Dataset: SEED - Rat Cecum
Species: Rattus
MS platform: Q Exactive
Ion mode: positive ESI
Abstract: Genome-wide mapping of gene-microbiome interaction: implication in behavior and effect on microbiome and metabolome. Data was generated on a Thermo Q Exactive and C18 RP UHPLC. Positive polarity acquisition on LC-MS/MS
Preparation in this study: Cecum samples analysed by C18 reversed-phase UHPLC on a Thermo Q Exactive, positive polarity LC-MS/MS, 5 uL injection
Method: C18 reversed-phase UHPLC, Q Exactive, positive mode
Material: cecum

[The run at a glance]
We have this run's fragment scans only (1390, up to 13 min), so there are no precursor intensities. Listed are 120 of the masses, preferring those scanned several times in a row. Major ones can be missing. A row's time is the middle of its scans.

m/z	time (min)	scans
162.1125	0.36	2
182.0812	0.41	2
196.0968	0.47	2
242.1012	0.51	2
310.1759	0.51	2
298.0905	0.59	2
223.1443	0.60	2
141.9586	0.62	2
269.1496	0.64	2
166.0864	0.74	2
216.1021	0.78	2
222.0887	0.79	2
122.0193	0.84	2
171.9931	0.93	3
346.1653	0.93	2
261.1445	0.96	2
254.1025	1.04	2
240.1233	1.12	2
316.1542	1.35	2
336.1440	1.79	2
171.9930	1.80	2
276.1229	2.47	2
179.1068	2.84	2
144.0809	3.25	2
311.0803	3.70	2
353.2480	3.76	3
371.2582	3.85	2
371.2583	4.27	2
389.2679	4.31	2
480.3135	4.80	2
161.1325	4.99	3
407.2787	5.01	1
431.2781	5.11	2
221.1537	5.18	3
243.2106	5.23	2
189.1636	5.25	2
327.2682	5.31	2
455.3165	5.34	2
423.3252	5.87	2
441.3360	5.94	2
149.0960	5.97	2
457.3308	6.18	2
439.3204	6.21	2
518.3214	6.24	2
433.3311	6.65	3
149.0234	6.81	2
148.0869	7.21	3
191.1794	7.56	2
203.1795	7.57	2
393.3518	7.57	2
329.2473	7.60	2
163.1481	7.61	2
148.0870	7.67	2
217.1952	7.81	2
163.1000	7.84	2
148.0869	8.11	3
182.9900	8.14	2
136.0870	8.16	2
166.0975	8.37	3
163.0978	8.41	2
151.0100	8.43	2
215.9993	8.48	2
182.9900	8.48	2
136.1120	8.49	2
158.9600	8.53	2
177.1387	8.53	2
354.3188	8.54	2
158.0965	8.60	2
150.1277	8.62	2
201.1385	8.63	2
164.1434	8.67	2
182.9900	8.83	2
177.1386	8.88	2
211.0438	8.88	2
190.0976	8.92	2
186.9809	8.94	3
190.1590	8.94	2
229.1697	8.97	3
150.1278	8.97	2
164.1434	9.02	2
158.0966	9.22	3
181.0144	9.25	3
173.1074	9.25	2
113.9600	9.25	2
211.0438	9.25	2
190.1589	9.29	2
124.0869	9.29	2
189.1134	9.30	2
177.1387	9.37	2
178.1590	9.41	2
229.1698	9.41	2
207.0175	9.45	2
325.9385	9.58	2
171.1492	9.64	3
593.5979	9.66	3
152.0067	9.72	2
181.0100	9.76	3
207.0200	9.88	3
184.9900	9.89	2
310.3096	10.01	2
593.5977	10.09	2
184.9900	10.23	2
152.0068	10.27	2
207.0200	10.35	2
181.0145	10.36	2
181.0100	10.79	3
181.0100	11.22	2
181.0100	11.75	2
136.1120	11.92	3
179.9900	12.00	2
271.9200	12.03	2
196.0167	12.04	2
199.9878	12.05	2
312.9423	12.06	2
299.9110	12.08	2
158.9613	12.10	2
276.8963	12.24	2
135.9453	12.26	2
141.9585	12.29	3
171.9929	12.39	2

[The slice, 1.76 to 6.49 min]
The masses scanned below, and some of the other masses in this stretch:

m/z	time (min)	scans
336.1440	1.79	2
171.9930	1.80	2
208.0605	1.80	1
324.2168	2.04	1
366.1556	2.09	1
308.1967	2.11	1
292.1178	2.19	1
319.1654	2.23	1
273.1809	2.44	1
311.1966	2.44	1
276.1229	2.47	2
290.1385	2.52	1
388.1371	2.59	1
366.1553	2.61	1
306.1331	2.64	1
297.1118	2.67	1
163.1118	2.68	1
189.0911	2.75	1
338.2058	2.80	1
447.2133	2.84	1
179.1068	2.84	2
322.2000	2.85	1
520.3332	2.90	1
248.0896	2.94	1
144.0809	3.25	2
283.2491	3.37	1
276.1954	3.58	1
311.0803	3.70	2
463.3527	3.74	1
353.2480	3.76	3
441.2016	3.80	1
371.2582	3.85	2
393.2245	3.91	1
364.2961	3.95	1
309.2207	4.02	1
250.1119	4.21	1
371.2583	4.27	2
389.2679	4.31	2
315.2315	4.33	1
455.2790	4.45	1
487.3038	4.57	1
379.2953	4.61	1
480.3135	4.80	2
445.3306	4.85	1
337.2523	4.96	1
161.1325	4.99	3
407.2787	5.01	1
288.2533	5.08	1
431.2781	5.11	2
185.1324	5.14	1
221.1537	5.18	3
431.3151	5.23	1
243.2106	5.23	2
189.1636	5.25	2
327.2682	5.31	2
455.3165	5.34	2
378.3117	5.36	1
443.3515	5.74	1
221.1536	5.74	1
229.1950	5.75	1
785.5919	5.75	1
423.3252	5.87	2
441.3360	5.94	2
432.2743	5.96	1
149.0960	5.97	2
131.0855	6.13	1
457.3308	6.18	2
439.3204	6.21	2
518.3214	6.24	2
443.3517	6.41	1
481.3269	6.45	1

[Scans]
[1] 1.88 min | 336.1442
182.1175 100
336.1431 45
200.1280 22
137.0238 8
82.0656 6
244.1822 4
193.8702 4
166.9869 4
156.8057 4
C17H22NO6+; most likely C17H21NO6 as [M+H]+. No structure assigned. Class: Benzene and substituted derivatives.
Chance of each structure for C17H21NO6 [M+H]+:
- COC(=O)C1C(OC(=O)c2ccc(O)c(O)c2)CC2CCC1N2C (in silico) 0.22
- not listed 0.78
Peak formulas, by exact mass:
- 336.1431 C17H22NO6+ (precursor)
- 200.1280 C10H18NO3+ (C7H4O3 lost)
- 182.1175 C10H16NO2+ (C7H6O4 lost)
- 137.0238 C7H5O3+ (C10H17NO3 lost)
- 82.0656 C5H8N+

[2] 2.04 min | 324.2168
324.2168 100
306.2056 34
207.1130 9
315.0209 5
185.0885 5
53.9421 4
The ion is C18H30NO4+.
Chance of each structure for C18H29NO4 [M+H]+:
- CCC(O)c1ccc(OCC(O)CN2CCCCC2)c(OC)c1 0.27
- not listed 0.73
Peak formulas, by exact mass:
- 324.2168 C18H30NO4+ (precursor)
- 306.2056 C18H28NO3+ (H2O lost)

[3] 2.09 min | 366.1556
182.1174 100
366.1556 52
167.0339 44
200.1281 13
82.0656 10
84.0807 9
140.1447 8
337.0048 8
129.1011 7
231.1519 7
Small ions: 84.0807 C5H10N+, 82.0656 C5H8N+. Candidate ion formulas, none certain: C18H24NO7+ 0.12. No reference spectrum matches.

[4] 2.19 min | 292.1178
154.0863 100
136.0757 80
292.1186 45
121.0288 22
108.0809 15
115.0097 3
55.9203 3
The ion is C15H18NO5+. Class: Benzene and substituted derivatives.
Peak formulas, by exact mass:
- 292.1186 C15H18NO5+ (precursor)
- 154.0863 C8H12NO2+ (C7H6O3 lost)
- 136.0757 C8H10NO+ (C7H8O4 lost)
- 121.0288 C7H5O2+ (C8H13NO3 lost)
- 108.0809 C7H10N+ (C8H8O5 lost)

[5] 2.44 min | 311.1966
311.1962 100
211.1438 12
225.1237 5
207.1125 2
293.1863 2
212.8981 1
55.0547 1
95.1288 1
Tentative composition C16H27N2O4+.
Peak formulas, by exact mass:
- 311.1962 C16H27N2O4+ (precursor)
- 293.1863 C16H25N2O3+ (H2O lost)
- 225.1237 C11H17N2O3+ (C5H10O lost)
- 211.1438 C11H19N2O2+ (C5H8O2 lost)
- 207.1125 C11H15N2O2+ (C5H12O2 lost)
- 55.0547 C4H7+

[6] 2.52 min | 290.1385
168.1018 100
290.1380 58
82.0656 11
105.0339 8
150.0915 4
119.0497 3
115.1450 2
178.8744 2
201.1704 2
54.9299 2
Best structure, with high confidence: Benzoylecgonine, CN1C2CCC1C(C(=O)O)C(OC(=O)c1ccccc1)C2 (C16H19NO4, [M+H]+). Class: Benzene and substituted derivatives.
Chance of each structure for C16H19NO4 [M+H]+:
- Benzoylecgonine, CN1C2CCC1C(C(=O)O)C(OC(=O)c1ccccc1)C2 0.90
- not listed 0.10
Peak formulas, by exact mass:
- 290.1380 C16H20NO4+ (precursor)
- 168.1018 C9H14NO2+ (*C1CC2CCC(C1C(=O)O)N2C)
- 150.0915 C9H12NO+ (C7H8O3 lost)
- 105.0339 C7H5O+ benzoyl
- 82.0656 C5H8N+

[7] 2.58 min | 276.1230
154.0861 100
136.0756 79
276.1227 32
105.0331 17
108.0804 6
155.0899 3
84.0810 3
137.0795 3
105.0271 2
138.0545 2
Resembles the [M+H]+ spectrum of Norcocaine (COC(=O)C1C2CCC(CC1OC(=O)c1ccccc1)N2, m/z 290.1387); the precursor differs by -CH2. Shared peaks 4, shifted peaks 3. Likely C15H17NO4, observed as [M+H]+. Likely change: one CH2 fewer (demethylated form or lower homolog).
Peak formulas, by exact mass:
- 276.1227 C15H18NO4+ (precursor)
- 154.0861 C8H12NO2+ (C7H6O2 lost)
- 136.0756 C8H10NO+ (C7H8O3 lost)
- 108.0804 C7H10N+ (C8H8O4 lost)
- 105.0331 C7H5O+ (C8H13NO3 lost)

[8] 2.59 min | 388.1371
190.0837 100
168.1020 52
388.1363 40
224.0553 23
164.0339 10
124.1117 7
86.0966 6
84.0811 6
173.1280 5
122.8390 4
Tentative composition C18H23NNaO7+. Another ion of the same compound would help confirm this.
Peak formulas, by exact mass:
- 388.1363 C18H23NNaO7+ (precursor)
- 224.0553 C10H10NO5+ (C8H13NaO2 lost)
- 190.0837 C9H13NNaO2+ (C9H10O5 lost)
- 168.1020 C9H14NO2+
- 164.0339 C8H6NO3+
- 124.1117 C8H14N+
- 86.0966 C5H12N+
- 84.0811 C5H10N+

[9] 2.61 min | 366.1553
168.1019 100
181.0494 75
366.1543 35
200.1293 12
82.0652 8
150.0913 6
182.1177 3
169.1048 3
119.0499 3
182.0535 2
Small ions: 150.0913 C9H12NO+, 82.0652 C5H8N+. No formula scored well. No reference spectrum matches.

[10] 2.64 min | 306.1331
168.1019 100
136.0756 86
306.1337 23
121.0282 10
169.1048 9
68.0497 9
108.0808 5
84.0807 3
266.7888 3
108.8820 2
C16H20NO5+; most likely C16H19NO5 as [M+H]+. No structure assigned. Class: Benzene and substituted derivatives.
Chance of each structure for C16H19NO5 [M+H]+:
- COC(=O)C1C2CCC(CC1OC(=O)c1cccc(O)c1)N2 (in silico) 0.11
- not listed 0.89
Peak formulas, by exact mass:
- 306.1337 C16H20NO5+ (precursor)
- 168.1019 C9H14NO2+ (C7H6O3 lost)
- 136.0756 C8H10NO+ (C8H10O4 lost)
- 121.0282 C7H5O2+ (C9H15NO3 lost)
- 108.0808 C7H10N+ (C9H10O5 lost)
- 68.0497 C4H6N+

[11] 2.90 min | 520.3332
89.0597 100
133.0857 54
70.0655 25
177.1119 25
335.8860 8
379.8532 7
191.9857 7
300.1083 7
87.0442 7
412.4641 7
The ion is C22H50NO12+. Class: Organooxygen compounds.
Peak formulas, by exact mass:
- 177.1119 C8H17O4+
- 133.0857 C6H13O3+
- 89.0597 C4H9O2+
- 87.0442 C4H7O2+

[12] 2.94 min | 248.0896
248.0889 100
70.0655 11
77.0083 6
Tentative composition C11H15NNaO4+. Another ion of the same compound would help confirm this.
Peak formulas, by exact mass:
- 248.0889 C11H15NNaO4+ (precursor)
- 70.0655 C4H8N+ (C7H7NaO4 lost)

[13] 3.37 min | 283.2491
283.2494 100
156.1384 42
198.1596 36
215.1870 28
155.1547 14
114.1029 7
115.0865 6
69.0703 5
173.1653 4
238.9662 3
C15H31N4O+; most likely C15H30N4O as [M+H]+. No structure assigned.
Peak formulas, by exact mass:
- 283.2494 C15H31N4O+ (precursor)
- 215.1870 C10H23N4O+ (C5H8 lost)
- 198.1596 C10H20N3O+ (C5H11N lost)
- 173.1653 C9H21N2O+ (C6H10N2 lost)
- 156.1384 C9H18NO+ (C6H13N3 lost)
- 155.1547 C9H19N2+ (C6H12N2O lost)
- 115.0865 C5H11N2O+ (C10H20N2 lost)
- 114.1029 C5H12N3+ (C10H19NO lost)
- 69.0703 C5H9+

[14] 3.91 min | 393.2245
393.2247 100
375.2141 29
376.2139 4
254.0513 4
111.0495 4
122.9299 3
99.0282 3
C20H34NaO6+; most likely C20H34O6 as [M+Na]+. No structure assigned.
Chance of each structure for C20H34O6 [M+Na]+:
- 6-keto-PGF1a, CCCCCC(O)C=CC1C(O)CC(O)C1CC(=O)CCCCC(=O)O 0.30
- Kalmanol, CC1(O)CC2(O)CC(O)C3(O)C(CC(O)C3(C)C)C(C)(O)C3CCC1C32 0.07
- grayanotoxin III, CC1(O)CC23CC(O)C4(O)C(CC(O)C4(C)C)C(C)(O)C2CCC1C3O 0.06
- not listed 0.57
Peak formulas, by exact mass:
- 393.2247 C20H34NaO6+ (precursor)
- 375.2141 C20H32NaO5+ (H2O lost)

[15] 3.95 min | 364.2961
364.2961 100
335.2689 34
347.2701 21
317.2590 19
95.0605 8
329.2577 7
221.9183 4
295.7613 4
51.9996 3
The ion is C21H38N3O2+.
Peak formulas, by exact mass:
- 364.2961 C21H38N3O2+ (precursor)
- 347.2701 C21H35N2O2+ (NH3 lost)
- 335.2689 C20H35N2O2+ (CH3N lost)
- 329.2577 C21H33N2O+ (H2O + NH3 lost)
- 317.2590 C20H33N2O+ (CH5NO lost)
- 95.0605 C5H7N2+

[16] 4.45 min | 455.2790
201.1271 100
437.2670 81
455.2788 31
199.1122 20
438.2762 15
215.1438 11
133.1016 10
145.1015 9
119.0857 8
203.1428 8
The ion is C28H39O5+.
Peak formulas, by exact mass:
- 455.2788 C28H39O5+ (precursor)
- 438.2762 C28H38O4+•
- 437.2670 C28H37O4+ (H2O lost)
- 215.1438 C15H19O+
- 203.1428 C14H19O+
- 201.1271 C14H17O+
- 199.1122 C14H15O+
- 145.1015 C11H13+
- 133.1016 C10H13+
- 119.0857 C9H11+

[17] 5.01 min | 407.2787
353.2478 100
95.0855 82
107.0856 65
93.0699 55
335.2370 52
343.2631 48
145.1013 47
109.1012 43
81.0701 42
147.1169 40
Tentative: 3-alpha-7-beta-12-keto (C24H38O5, [M+H]+), C12C(O)CC3CC(O)CCC3(C)C1CC(=O)C1(C)C(C(C)CCC(=O)O)CCC21, or a close isomer. Could also be CC(CCC(=O)O)C1CCC2C3C(=O)C(O)C4CC(O)CCC4(C)C3CCC12C. Belongs to Lipids and lipid-like molecules / Steroids and steroid derivatives.
Peak formulas, by exact mass:
- 353.2478 C24H33O2+ (3 H2O lost)
- 343.2631 C23H35O2+ (CH2O2 + H2O lost)
- 335.2370 C24H31O+
- 147.1169 C11H15+
- 145.1013 C11H13+
- 109.1012 C8H13+
- 107.0856 C8H11+
- 95.0855 C7H11+
- 93.0699 C7H9+
- 81.0701 C6H9+

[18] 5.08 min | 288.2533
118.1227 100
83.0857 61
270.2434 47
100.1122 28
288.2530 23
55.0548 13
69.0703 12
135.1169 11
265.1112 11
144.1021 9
C16H34NO3+; most likely C16H33NO3 as [M+H]+. No structure assigned.
Peak formulas, by exact mass:
- 288.2530 C16H34NO3+ (precursor)
- 270.2434 C16H32NO2+ (H2O lost)
- 144.1021 C7H14NO2+ (C9H20O lost)
- 135.1169 C10H15+
- 118.1227 C6H16NO+ (C10H18O2 lost)
- 100.1122 C6H14N+ (C10H20O3 lost)
- 83.0857 C6H11+
- 69.0703 C5H9+
- 55.0548 C4H7+

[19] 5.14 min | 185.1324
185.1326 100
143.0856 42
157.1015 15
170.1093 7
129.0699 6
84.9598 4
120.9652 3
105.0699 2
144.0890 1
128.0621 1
The ion is C14H17+.
Peak formulas, by exact mass:
- 185.1326 C14H17+ (precursor)
- 170.1093 C13H14+•
- 157.1015 C12H13+ (C2H4 lost)
- 143.0856 C11H11+ (C3H6 lost)
- 129.0699 C10H9+ (C4H8 lost)
- 105.0699 C8H9+ (C6H8 lost)

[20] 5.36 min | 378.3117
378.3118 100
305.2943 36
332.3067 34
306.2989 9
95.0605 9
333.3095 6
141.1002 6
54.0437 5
C22H40N3O2+; most likely C22H39N3O2 as [M+H]+. No structure assigned. Class: Carboxylic acids and derivatives.
Chance of each structure for C22H39N3O2 [M+H]+:
- CCCCCCCCCCCCCCCC1NC(C(=O)O)Cc2[nH]cnc21 (in silico) 0.19
- not listed 0.81
Peak formulas, by exact mass:
- 378.3118 C22H40N3O2+ (precursor)
- 332.3067 C21H38N3+ (CH2O2 lost)
- 305.2943 C20H37N2+ (C2H3NO2 lost)
- 95.0605 C5H7N2+

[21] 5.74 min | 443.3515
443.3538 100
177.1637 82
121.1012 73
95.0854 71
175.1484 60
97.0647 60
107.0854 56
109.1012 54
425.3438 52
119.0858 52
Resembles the [M+H-2H2O]+ spectrum of Obeticholic acid (CCC1C(O)C2C3CCC(C(C)CCC(=O)O)C3(C)CCC2C2(C)CCC(O)CC12, m/z 385.3101); the precursor differs by +C3H6O. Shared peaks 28, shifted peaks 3. Ion formula C29H47O3+. The scaffold is a hypothesis.
Peak formulas, by exact mass:
- 443.3538 C29H47O3+ (precursor)
- 177.1637 C13H21+
- 175.1484 C13H19+
- 121.1012 C9H13+
- 119.0858 C9H11+
- 109.1012 C8H13+
- 107.0854 C8H11+
- 95.0854 C7H11+

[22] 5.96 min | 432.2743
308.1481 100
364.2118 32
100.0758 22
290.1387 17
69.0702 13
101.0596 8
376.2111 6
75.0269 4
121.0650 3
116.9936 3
Tentative composition C25H38NO5+.
Peak formulas, by exact mass:
- 376.2111 C21H30NO5+ (C4H8 lost)
- 364.2118 C20H30NO5+ (C5H8 lost)
- 308.1481 C16H22NO5+ (C9H16 lost)
- 290.1387 C16H20NO4+ (C9H18O lost)
- 101.0596 C5H9O2+
- 100.0758 C5H10NO+
- 69.0702 C5H9+

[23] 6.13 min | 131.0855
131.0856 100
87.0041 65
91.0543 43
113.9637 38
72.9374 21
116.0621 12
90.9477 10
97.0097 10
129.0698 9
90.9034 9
Tentative composition C10H11+.

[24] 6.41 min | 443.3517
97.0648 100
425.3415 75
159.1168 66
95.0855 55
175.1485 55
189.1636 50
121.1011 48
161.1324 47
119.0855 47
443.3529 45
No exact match. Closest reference: a known compound, C=C(C)C1CCC2(C(=O)O)CCC3(C)C(CCC4C5(C)CCC(=O)C(C)(C)C5C(O)CC43C)C12 ([M+H]+ 471.3469), shifted by -27.9949 (-CO). 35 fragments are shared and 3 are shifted. Ion C29H47O3+, neutral C29H46O3. The link is tentative.
Peak formulas, by exact mass:
- 443.3529 C29H47O3+ (precursor)
- 425.3415 C29H45O2+ (H2O lost)
- 189.1636 C14H21+
- 175.1485 C13H19+
- 161.1324 C12H17+
- 159.1168 C12H15+
- 121.1011 C9H13+
- 119.0855 C9H11+
- 95.0855 C7H11+

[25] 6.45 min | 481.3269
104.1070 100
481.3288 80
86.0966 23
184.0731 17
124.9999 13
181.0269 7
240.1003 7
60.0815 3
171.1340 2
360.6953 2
Small ions: 104.1070 C5H14NO+, 86.0966 C5H12N+. Often a marker: 104.1070 (choline); isomers are possible. No formula scored well. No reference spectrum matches.

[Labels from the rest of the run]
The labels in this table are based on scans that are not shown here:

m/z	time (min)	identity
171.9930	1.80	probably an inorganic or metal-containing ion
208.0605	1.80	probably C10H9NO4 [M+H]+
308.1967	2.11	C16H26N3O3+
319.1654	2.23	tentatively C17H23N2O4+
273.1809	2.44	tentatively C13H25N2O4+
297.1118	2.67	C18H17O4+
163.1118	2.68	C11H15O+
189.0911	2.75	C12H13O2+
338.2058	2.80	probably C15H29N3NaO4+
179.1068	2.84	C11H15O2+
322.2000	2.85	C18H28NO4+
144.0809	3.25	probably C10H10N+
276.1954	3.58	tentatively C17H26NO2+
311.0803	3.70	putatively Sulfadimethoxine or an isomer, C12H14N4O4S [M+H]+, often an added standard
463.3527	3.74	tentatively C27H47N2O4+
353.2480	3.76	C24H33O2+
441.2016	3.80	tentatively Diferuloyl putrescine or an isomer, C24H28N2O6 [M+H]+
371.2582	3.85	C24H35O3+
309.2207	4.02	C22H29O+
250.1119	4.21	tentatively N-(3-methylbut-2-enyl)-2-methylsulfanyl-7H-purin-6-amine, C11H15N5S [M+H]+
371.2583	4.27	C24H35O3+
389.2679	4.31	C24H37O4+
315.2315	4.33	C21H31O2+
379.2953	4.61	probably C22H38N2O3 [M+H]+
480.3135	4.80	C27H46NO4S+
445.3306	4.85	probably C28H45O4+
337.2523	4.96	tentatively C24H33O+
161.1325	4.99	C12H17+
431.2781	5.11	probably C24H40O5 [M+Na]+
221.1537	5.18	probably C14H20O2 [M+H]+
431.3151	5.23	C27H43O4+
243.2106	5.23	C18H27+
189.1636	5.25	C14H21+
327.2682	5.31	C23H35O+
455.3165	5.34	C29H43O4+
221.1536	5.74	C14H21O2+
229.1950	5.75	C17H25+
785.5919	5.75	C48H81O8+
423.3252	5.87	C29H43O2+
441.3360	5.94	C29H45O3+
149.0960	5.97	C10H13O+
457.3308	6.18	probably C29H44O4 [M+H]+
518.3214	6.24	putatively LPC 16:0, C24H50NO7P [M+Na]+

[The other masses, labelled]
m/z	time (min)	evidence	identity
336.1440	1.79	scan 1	probably C17H21NO6 [M+H]+
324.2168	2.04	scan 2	C18H30NO4+
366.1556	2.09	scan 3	unknown
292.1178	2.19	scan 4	C15H18NO5+
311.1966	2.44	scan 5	tentatively C16H27N2O4+
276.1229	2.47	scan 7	probably C15H17NO4 [M+H]+
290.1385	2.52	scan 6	Benzoylecgonine, C16H19NO4 [M+H]+
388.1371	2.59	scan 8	tentatively C18H23NNaO7+
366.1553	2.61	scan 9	unknown
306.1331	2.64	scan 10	probably C16H19NO5 [M+H]+
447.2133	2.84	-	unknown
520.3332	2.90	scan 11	C22H50NO12+
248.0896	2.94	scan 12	tentatively C11H15NNaO4+
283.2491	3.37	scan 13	probably C15H30N4O [M+H]+
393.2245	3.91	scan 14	probably C20H34O6 [M+Na]+
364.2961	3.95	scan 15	C21H38N3O2+
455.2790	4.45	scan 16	C28H39O5+
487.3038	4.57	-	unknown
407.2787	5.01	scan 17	tentatively 3-alpha-7-beta-12-keto or an isomer, C24H38O5 [M+H]+
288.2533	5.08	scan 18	probably C16H33NO3 [M+H]+
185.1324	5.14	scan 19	C14H17+
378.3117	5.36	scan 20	probably C22H39N3O2 [M+H]+
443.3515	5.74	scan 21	C29H47O3+
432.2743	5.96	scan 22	tentatively C25H38NO5+
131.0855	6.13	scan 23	tentatively C10H11+
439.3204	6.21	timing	probably [M+H-H2O]+ of the molecule that gives 457.3308 (C29H44O4)
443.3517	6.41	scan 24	probably C29H46O3 [M+H]+
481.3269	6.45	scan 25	unknown

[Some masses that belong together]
- At 6.18 min, 2 masses probably come from one molecule, C29H44O4: 457.3308 [M+H]+ and 439.3204 [M+H-H2O]+.